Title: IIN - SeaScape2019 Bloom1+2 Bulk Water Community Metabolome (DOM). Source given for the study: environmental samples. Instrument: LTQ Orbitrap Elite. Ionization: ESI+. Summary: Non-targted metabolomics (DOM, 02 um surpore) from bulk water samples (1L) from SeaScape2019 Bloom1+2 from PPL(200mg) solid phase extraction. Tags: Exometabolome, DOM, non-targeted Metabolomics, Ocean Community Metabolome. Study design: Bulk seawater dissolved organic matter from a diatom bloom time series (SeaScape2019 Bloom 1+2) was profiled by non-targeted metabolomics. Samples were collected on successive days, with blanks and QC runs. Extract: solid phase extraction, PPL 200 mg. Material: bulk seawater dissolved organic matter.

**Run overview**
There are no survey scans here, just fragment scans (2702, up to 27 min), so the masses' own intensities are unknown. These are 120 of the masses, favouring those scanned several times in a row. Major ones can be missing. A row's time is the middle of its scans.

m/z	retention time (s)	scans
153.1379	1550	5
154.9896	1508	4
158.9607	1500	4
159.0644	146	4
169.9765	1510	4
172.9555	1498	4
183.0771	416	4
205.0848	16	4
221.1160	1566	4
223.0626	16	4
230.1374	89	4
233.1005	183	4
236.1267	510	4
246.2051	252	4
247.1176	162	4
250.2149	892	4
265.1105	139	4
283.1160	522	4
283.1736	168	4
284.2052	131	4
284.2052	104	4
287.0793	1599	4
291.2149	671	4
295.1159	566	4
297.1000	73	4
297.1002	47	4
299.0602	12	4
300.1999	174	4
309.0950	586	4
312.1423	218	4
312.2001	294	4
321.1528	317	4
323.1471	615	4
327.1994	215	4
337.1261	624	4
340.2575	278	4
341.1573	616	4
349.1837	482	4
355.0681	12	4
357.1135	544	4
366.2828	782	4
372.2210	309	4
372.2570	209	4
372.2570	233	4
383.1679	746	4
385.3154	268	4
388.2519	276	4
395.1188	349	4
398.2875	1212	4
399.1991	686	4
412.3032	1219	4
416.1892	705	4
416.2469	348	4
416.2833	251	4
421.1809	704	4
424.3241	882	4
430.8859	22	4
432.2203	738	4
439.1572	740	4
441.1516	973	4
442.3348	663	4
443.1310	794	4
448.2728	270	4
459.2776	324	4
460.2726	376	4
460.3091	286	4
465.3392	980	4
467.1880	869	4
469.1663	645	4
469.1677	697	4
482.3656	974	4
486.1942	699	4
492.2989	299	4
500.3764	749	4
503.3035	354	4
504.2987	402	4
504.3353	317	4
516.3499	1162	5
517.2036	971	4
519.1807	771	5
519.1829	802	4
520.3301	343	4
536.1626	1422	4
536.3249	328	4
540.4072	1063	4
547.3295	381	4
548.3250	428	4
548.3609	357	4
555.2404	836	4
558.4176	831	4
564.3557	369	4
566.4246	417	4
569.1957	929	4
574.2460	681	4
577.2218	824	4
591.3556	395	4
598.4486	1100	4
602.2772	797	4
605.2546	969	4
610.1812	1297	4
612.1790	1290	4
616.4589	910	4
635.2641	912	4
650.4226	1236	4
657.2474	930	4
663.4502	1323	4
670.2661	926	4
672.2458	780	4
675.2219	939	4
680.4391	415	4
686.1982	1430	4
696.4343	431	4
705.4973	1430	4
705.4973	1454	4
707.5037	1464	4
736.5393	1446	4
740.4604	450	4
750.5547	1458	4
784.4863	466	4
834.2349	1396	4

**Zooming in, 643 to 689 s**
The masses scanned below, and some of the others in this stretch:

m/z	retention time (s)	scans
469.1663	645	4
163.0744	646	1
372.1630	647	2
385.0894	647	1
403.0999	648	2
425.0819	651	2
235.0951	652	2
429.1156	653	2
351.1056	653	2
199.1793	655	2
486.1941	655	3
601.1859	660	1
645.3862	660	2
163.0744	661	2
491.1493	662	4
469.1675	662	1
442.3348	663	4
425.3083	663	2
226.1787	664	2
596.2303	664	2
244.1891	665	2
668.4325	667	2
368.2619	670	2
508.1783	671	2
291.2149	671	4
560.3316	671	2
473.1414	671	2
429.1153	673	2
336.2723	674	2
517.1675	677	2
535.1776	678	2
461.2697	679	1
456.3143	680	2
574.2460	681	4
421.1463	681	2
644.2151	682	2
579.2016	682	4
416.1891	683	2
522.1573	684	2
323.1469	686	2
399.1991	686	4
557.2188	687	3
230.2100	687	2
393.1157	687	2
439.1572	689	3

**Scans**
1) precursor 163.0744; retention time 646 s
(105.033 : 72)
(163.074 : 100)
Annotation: The ion is C10H11O2+. Confidence 1.00.
Peak assignments:
105.033: C7H5O+ (loss of C3H6O)
163.074: C10H11O2+ (precursor)

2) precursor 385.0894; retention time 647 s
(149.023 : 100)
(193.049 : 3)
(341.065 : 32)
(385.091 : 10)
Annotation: [M+H]+ of C20H16O8; a weak lead is O=C1OCCOC(=O)c2ccc(cc2)C(=O)OCCOC(=O)c2ccc1cc2 or something close to it. Confidence 0.52.
Possible structures for C20H16O8 [M+H]+ (probability):
O=C1OCCOC(=O)c2ccc(cc2)C(=O)OCCOC(=O)c2ccc1cc2 (27%)
O=C1OCCOC(=O)c2cccc(c2)C(=O)OCCOC(=O)c2cccc1c2 (9%)
O=C1OCCOC(=O)c2ccccc2C(=O)OCCOC(=O)c2ccccc21 (4%)
not listed (60%)
Peak assignments:
149.023: C8H5O3+
341.065: C18H13O7+ (loss of C2H4O)
385.091: C20H17O8+ (precursor)

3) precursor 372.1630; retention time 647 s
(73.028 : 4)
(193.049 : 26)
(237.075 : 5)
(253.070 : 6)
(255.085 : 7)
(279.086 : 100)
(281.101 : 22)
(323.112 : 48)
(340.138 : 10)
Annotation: Likely formula C17H22O8 ([M+NH4]+, ion C17H26NO8+). Confidence 0.76.
Peak assignments:
73.028: C3H5O2+
193.049: C10H9O4+
237.075: C12H13O5+
253.070: C12H13O6+
255.085: C12H15O6+
279.086: C14H15O6+
281.101: C14H17O6+ (loss of C3H9NO2)
323.112: C16H19O7+
340.138: C16H22NO7+ (loss of CH4O)

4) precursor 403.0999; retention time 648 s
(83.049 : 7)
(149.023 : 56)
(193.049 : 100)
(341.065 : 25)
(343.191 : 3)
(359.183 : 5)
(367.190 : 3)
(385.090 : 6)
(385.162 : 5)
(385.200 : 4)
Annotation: Likely formula C20H18O9 ([M+H]+, ion C20H19O9+). Confidence 0.98.
Possible structures for C20H18O9 [M+H]+ (probability):
O=C(O)c1ccc(C(=O)OCCOC(=O)c2ccc(C(=O)OCCO)cc2)cc1 (25%)
O=C(O)c1ccccc1C(=O)OCCOCCOC(=O)c1ccccc1C(=O)O (5%)
O=C(O)c1ccccc1C(=O)OCCOC(=O)c1ccccc1C(=O)OCCO (in silico) (3%)
not listed (67%)
Peak assignments:
83.049: C5H7O+
149.023: C8H5O3+
193.049: C10H9O4+
341.065: C18H13O7+ (loss of C2H6O2)
385.090: C20H17O8+ (loss of H2O)

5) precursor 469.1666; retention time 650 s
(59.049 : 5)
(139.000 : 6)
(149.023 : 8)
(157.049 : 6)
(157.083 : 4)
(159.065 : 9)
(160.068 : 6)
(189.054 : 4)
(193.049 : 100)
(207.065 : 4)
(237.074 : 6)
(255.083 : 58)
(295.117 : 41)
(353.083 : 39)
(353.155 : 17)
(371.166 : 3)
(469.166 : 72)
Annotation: Likely formula C20H30O11 ([M+Na]+, ion C20H30NaO11+). Confidence 0.91. Class: Carboxylic acids and derivatives.
Peak assignments:
59.049: C3H7O+
139.000: C4H4NaO4+
149.023: C8H5O3+
157.049: C7H9O4+
157.083: C6H14NaO3+
159.065: C7H11O4+
189.054: C11H9O3+
193.049: C10H9O4+
207.065: C11H11O4+
255.083: C10H16NaO6+
295.117: C15H19O6+
353.083: C14H18NaO9+
353.155: C16H26NaO7+
469.166: C20H30NaO11+ (precursor)

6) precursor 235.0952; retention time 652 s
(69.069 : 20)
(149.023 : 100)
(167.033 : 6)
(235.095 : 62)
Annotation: The ion is C13H15O4+. Possibly formed in the source. Confidence 0.99.
Peak assignments:
69.069: C5H9+
149.023: C8H5O3+ (loss of C5H10O)
167.033: C8H7O4+ (loss of C5H8)
235.095: C13H15O4+ (precursor)

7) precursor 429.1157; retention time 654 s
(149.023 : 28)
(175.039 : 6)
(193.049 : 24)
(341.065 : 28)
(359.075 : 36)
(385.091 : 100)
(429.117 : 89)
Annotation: The ion is C22H21O9+. Confidence 0.99. Class: Carboxylic acids and derivatives.
Peak assignments:
149.023: C8H5O3+
175.039: C10H7O3+
193.049: C10H9O4+
341.065: C18H13O7+ (loss of C4H8O2)
359.075: C18H15O8+ (loss of C4H6O)
385.091: C20H17O8+ (loss of C2H4O)
429.117: C22H21O9+ (precursor)

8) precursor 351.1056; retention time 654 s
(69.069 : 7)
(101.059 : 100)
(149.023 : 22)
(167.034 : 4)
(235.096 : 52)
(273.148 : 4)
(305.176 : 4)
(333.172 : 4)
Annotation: Ion formula probably C17H19O8+. Confidence 0.61.
Peak assignments:
69.069: C5H9+
101.059: C5H9O2+
149.023: C8H5O3+
235.096: C13H15O4+

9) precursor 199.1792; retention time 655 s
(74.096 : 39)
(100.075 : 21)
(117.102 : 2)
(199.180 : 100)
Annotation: Likely formula C11H22N2O ([M+H]+, ion C11H23N2O+). Confidence 0.95.
Possible structures for C11H22N2O [M+H]+ (probability):
3-cyclohexyl-1,1-diethylurea, CCN(CC)C(=O)NC1CCCCC1 (20%)
not listed (80%)
Peak assignments:
74.096: C4H12N+
100.075: C5H10NO+ (loss of C6H13N)
117.102: C5H13N2O+ (loss of C6H10)
199.180: C11H23N2O+ (precursor)

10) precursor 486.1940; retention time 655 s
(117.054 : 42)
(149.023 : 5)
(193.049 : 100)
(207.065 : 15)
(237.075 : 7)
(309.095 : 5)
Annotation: Ion formula probably C22H32NO11+. Confidence 0.53.
Peak assignments:
117.054: C5H9O3+
149.023: C8H5O3+
193.049: C10H9O4+
207.065: C11H11O4+
237.075: C12H13O5+
309.095: C15H17O7+

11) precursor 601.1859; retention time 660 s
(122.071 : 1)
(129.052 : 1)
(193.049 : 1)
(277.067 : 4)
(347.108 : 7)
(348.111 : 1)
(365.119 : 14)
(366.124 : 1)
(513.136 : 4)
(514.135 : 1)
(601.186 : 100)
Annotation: Likely O=C(OCCOCCO)c1ccccc1C(=O)OCCOCCOC(=O)c1ccccc1C(=O)OCCOCCO (C28H34O13, [M+Na]+). Confidence 0.72. Class: Carboxylic acids and derivatives.
Possible structures for C28H34O13 [M+Na]+ (probability):
O=C(OCCOCCO)c1ccccc1C(=O)OCCOCCOC(=O)c1ccccc1C(=O)OCCOCCO (72%)
not listed (28%)
Peak assignments:
129.052: C4H10NaO3+
277.067: C12H14NaO6+
347.108: C16H20NaO7+
365.119: C16H22NaO8+
601.186: C28H34NaO13+ (precursor)

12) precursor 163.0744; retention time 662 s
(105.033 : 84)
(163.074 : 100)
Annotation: The ion is C10H11O2+. Confidence 1.00.
Possible structures (probability):
Allyl benzoate, C=CCOC(=O)c1ccccc1 as [M+H]+ (38%)
Benzoylacetone, CC(=O)CC(=O)c1ccccc1 as [M+H]+ (11%)
3-hydroxypropyl benzoate, O=C(OCCCO)c1ccccc1 as [M+H-H2O]+ (6%)
not listed (45%)
Peak assignments:
105.033: C7H5O+ (loss of C3H6O)
163.074: C10H11O2+ (precursor)

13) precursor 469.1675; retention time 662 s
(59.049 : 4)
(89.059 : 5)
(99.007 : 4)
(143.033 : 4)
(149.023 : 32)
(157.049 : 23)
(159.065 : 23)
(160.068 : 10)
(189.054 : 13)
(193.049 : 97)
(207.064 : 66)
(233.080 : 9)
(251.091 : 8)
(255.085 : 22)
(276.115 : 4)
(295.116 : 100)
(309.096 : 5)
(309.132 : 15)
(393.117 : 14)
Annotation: The ion is C22H29O11+. Confidence 0.92.
Peak assignments:
89.059: C4H9O2+
143.033: C6H7O4+
149.023: C8H5O3+
157.049: C7H9O4+
159.065: C7H11O4+
189.054: C11H9O3+
193.049: C10H9O4+
207.064: C11H11O4+
233.080: C13H13O4+
251.091: C13H15O5+
255.085: C12H15O6+
295.116: C15H19O6+
309.096: C15H17O7+
309.132: C16H21O6+
393.117: C19H21O9+ (loss of C3H8O2)

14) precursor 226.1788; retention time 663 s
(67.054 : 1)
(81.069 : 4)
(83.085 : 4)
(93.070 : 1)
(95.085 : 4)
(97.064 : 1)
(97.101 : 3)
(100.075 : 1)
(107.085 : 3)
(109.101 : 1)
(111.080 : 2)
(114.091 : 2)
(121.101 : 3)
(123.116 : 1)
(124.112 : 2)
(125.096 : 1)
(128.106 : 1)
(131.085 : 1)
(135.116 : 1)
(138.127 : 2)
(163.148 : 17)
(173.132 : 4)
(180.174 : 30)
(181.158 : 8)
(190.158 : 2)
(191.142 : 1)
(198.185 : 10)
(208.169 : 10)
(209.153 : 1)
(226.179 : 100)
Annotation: The ion is C13H24NO2+. Confidence 0.99.
Peak assignments:
81.069: C6H9+
83.085: C6H11+
95.085: C7H11+
97.101: C7H13+
100.075: C5H10NO+
107.085: C8H11+
111.080: C7H11O+
114.091: C6H12NO+
121.101: C9H13+
124.112: C8H14N+
125.096: C8H13O+
128.106: C7H14NO+ (loss of C6H10O)
138.127: C9H16N+ (loss of C4H8O2)
163.148: C12H19+ (loss of CH5NO2)
173.132: C13H17+ (loss of 2 H2O + NH3)
180.174: C12H22N+ (loss of CH2O2)
181.158: C12H21O+ (loss of CH3NO)
190.158: C13H20N+ (loss of 2 H2O)
198.185: C12H24NO+ (loss of CO)
208.169: C13H22NO+ (loss of H2O)
209.153: C13H21O2+ (loss of NH3)
226.179: C13H24NO2+ (precursor)

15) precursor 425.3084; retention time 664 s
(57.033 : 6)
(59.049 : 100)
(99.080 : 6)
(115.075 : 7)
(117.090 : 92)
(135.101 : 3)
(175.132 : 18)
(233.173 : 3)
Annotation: Level 2: PPG (7) | C21H44O8 | [M+H]+ | CC(O)COC(C)COC(C)COC(C)COC(C)COC(C)COC(C)CO No standard was run, so an isomer is possible. Belongs to Organooxygen compounds.
Peak assignments:
57.033: C3H5O+
59.049: C3H7O+
99.080: C6H11O+
115.075: C6H11O2+
117.090: C6H13O2+
175.132: C9H19O3+
233.173: C12H25O4+

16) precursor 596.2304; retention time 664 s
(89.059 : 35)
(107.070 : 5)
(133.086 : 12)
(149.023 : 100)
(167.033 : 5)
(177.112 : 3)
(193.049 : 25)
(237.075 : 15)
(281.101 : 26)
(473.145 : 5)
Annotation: Appears at about the same time as scan 11, and together they fit one molecule, C28H34O13, as [M+Na]+ there and [M+NH4]+ here. The ion is then C28H38NO13+.
Possible structures for C28H34O13 [M+NH4]+ (probability):
O=C(OCCOCCO)c1ccccc1C(=O)OCCOCCOC(=O)c1ccccc1C(=O)OCCOCCO (27%)
not listed (73%)
Peak assignments:
89.059: C4H9O2+
107.070: C4H11O3+
133.086: C6H13O3+
149.023: C8H5O3+
167.033: C8H7O4+
193.049: C10H9O4+
237.075: C12H13O5+
281.101: C14H17O6+

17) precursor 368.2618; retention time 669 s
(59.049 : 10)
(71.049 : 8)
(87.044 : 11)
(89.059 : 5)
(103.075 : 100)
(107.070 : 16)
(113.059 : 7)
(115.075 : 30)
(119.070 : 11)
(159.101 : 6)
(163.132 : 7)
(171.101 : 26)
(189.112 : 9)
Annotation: Likely formula C17H34O7 ([M+NH4]+, ion C17H38NO7+). Confidence 0.95. Class: Organooxygen compounds.
Peak assignments:
59.049: C3H7O+
71.049: C4H7O+
87.044: C4H7O2+
89.059: C4H9O2+
103.075: C5H11O2+
107.070: C4H11O3+
113.059: C6H9O2+
115.075: C6H11O2+
119.070: C5H11O3+
159.101: C8H15O3+
163.132: C8H19O3+
171.101: C9H15O3+
189.112: C9H17O4+

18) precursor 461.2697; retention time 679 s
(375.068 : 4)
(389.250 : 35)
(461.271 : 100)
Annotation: Likely formula C21H42O9 ([M+Na]+, ion C21H42NaO9+). Confidence 0.96. Class: Carboxylic acids and derivatives.
Possible structures for C21H42O9 [M+Na]+ (probability):
CCCCCCOCCOCCOCCOCCOCCOCCOCCC(=O)O (46%)
CC(O)COC(C)COC(C)COC(C)COC(C)COC(C)COCCC(=O)O (3%)
not listed (51%)
Peak assignments:
389.250: C18H38NaO7+ (loss of C3H4O2)
461.271: C21H42NaO9+ (precursor)

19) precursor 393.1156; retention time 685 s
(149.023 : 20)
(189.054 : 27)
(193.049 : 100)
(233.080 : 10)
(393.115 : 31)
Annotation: Ion formula probably C19H21O9+. Confidence 0.61.
Peak assignments:
149.023: C8H5O3+
189.054: C11H9O3+
193.049: C10H9O4+
233.080: C13H13O4+
393.115: C19H21O9+ (precursor)

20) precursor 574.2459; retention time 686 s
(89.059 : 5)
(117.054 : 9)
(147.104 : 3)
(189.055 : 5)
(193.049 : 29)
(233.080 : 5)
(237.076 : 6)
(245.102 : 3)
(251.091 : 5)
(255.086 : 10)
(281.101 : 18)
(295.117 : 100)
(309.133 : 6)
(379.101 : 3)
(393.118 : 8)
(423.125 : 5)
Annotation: Likely formula C26H36O13 ([M+NH4]+, ion C26H40NO13+). Confidence 0.91.
Peak assignments:
89.059: C4H9O2+
117.054: C5H9O3+
193.049: C10H9O4+
233.080: C13H13O4+
251.091: C13H15O5+
255.086: C12H15O6+
281.101: C14H17O6+
295.117: C15H19O6+

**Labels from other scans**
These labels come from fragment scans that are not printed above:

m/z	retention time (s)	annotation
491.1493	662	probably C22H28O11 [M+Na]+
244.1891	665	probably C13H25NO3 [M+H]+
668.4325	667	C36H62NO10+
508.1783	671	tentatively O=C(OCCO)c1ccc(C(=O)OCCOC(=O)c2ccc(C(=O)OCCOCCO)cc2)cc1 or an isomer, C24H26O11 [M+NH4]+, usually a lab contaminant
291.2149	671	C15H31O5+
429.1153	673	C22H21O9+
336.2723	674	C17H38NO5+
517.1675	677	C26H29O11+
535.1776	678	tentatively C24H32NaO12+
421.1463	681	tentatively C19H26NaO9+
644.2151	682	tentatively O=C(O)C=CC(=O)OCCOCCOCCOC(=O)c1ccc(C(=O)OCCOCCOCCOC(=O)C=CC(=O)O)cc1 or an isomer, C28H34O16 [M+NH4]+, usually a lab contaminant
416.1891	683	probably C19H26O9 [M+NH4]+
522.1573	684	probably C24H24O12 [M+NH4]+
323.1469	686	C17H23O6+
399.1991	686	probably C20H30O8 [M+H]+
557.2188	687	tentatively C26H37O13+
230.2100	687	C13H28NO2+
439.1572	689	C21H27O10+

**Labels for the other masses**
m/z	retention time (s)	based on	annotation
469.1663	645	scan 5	probably C20H30O11 [M+Na]+
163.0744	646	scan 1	C10H11O2+
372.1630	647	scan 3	probably C17H22O8 [M+NH4]+
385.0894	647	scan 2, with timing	tentatively O=C1OCCOC(=O)c2ccc(cc2)C(=O)OCCOC(=O)c2ccc1cc2 or an isomer, C20H16O8 [M+H]+, usually a lab contaminant, though it may just be [M+H-H2O]+ of the molecule that gives 403.0999 (C20H18O9)
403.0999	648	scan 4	probably C20H18O9 [M+H]+
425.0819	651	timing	probably [M+Na]+ of the molecule that gives 403.0999 (C20H18O9)
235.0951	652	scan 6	C13H15O4+
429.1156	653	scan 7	C22H21O9+
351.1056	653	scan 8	tentatively C17H19O8+
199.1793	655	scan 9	probably C11H22N2O [M+H]+
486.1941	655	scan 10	tentatively C22H32NO11+
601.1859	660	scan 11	likely O=C(OCCOCCO)c1ccccc1C(=O)OCCOCCOC(=O)c1ccccc1C(=O)OCCOCCO, C28H34O13 [M+Na]+, usually a lab contaminant
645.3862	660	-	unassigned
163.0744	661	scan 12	C10H11O2+
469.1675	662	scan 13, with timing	probably [M+H]+ of the molecule that gives 491.1493 (C22H28O11)
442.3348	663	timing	probably [M+NH4]+ of the molecule that gives 425.3083 (putatively PPG (7)), usually a lab contaminant
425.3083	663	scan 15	putatively PPG (7), C21H44O8 [M+H]+, usually a lab contaminant
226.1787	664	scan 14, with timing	probably [M+H-H2O]+ of the molecule that gives 244.1891 (C13H25NO3)
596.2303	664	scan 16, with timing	probably [M+NH4]+ of the molecule that gives 601.1859 (C28H34O13), usually a lab contaminant
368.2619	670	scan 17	probably C17H34O7 [M+NH4]+
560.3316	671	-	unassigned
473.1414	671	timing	probably [M+H-H2O]+ of the molecule that gives 508.1783 (C24H26O11), usually a lab contaminant
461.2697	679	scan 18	probably C21H42O9 [M+Na]+
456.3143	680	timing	probably [M+NH4]+ of the molecule that gives 461.2697 (C21H42O9)
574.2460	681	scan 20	probably C26H36O13 [M+NH4]+
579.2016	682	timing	probably [M+Na]+ of the molecule that gives 574.2460 (C26H36O13)
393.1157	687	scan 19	tentatively C19H21O9+

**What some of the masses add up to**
- At 648 s, 2 masses probably come from one molecule, C20H18O9: 403.0999 [M+H]+ and 425.0819 [M+Na]+.
- At 660 s, 2 masses probably come from one molecule, likely O=C(OCCOCCO)c1ccccc1C(=O)OCCOCCOC(=O)c1ccccc1C(=O)OCCOCCO (C28H34O13), usually a lab contaminant: 601.1859 [M+Na]+ and 596.2303 [M+NH4]+.
- At 662 s, 2 masses probably come from one molecule, C22H28O11: 491.1493 [M+Na]+ and 469.1675 [M+H]+.
- At 663 s, 2 masses probably come from one molecule, putatively PPG (7) (C21H44O8), usually a lab contaminant: 425.3083 [M+H]+ and 442.3348 [M+NH4]+.
- At 665 s, 2 masses probably come from one molecule, C13H25NO3: 244.1891 [M+H]+ and 226.1787 [M+H-H2O]+.
- At 671 s, 2 masses probably come from one molecule, tentatively O=C(OCCO)c1ccc(C(=O)OCCOC(=O)c2ccc(C(=O)OCCOCCO)cc2)cc1 or an isomer (C24H26O11), usually a lab contaminant: 508.1783 [M+NH4]+ and 473.1414 [M+H-H2O]+.
- At 679 s, 2 masses probably come from one molecule, C21H42O9: 461.2697 [M+Na]+ and 456.3143 [M+NH4]+.
- At 681 s, 2 masses probably come from one molecule, C26H36O13: 574.2460 [M+NH4]+ and 579.2016 [M+Na]+.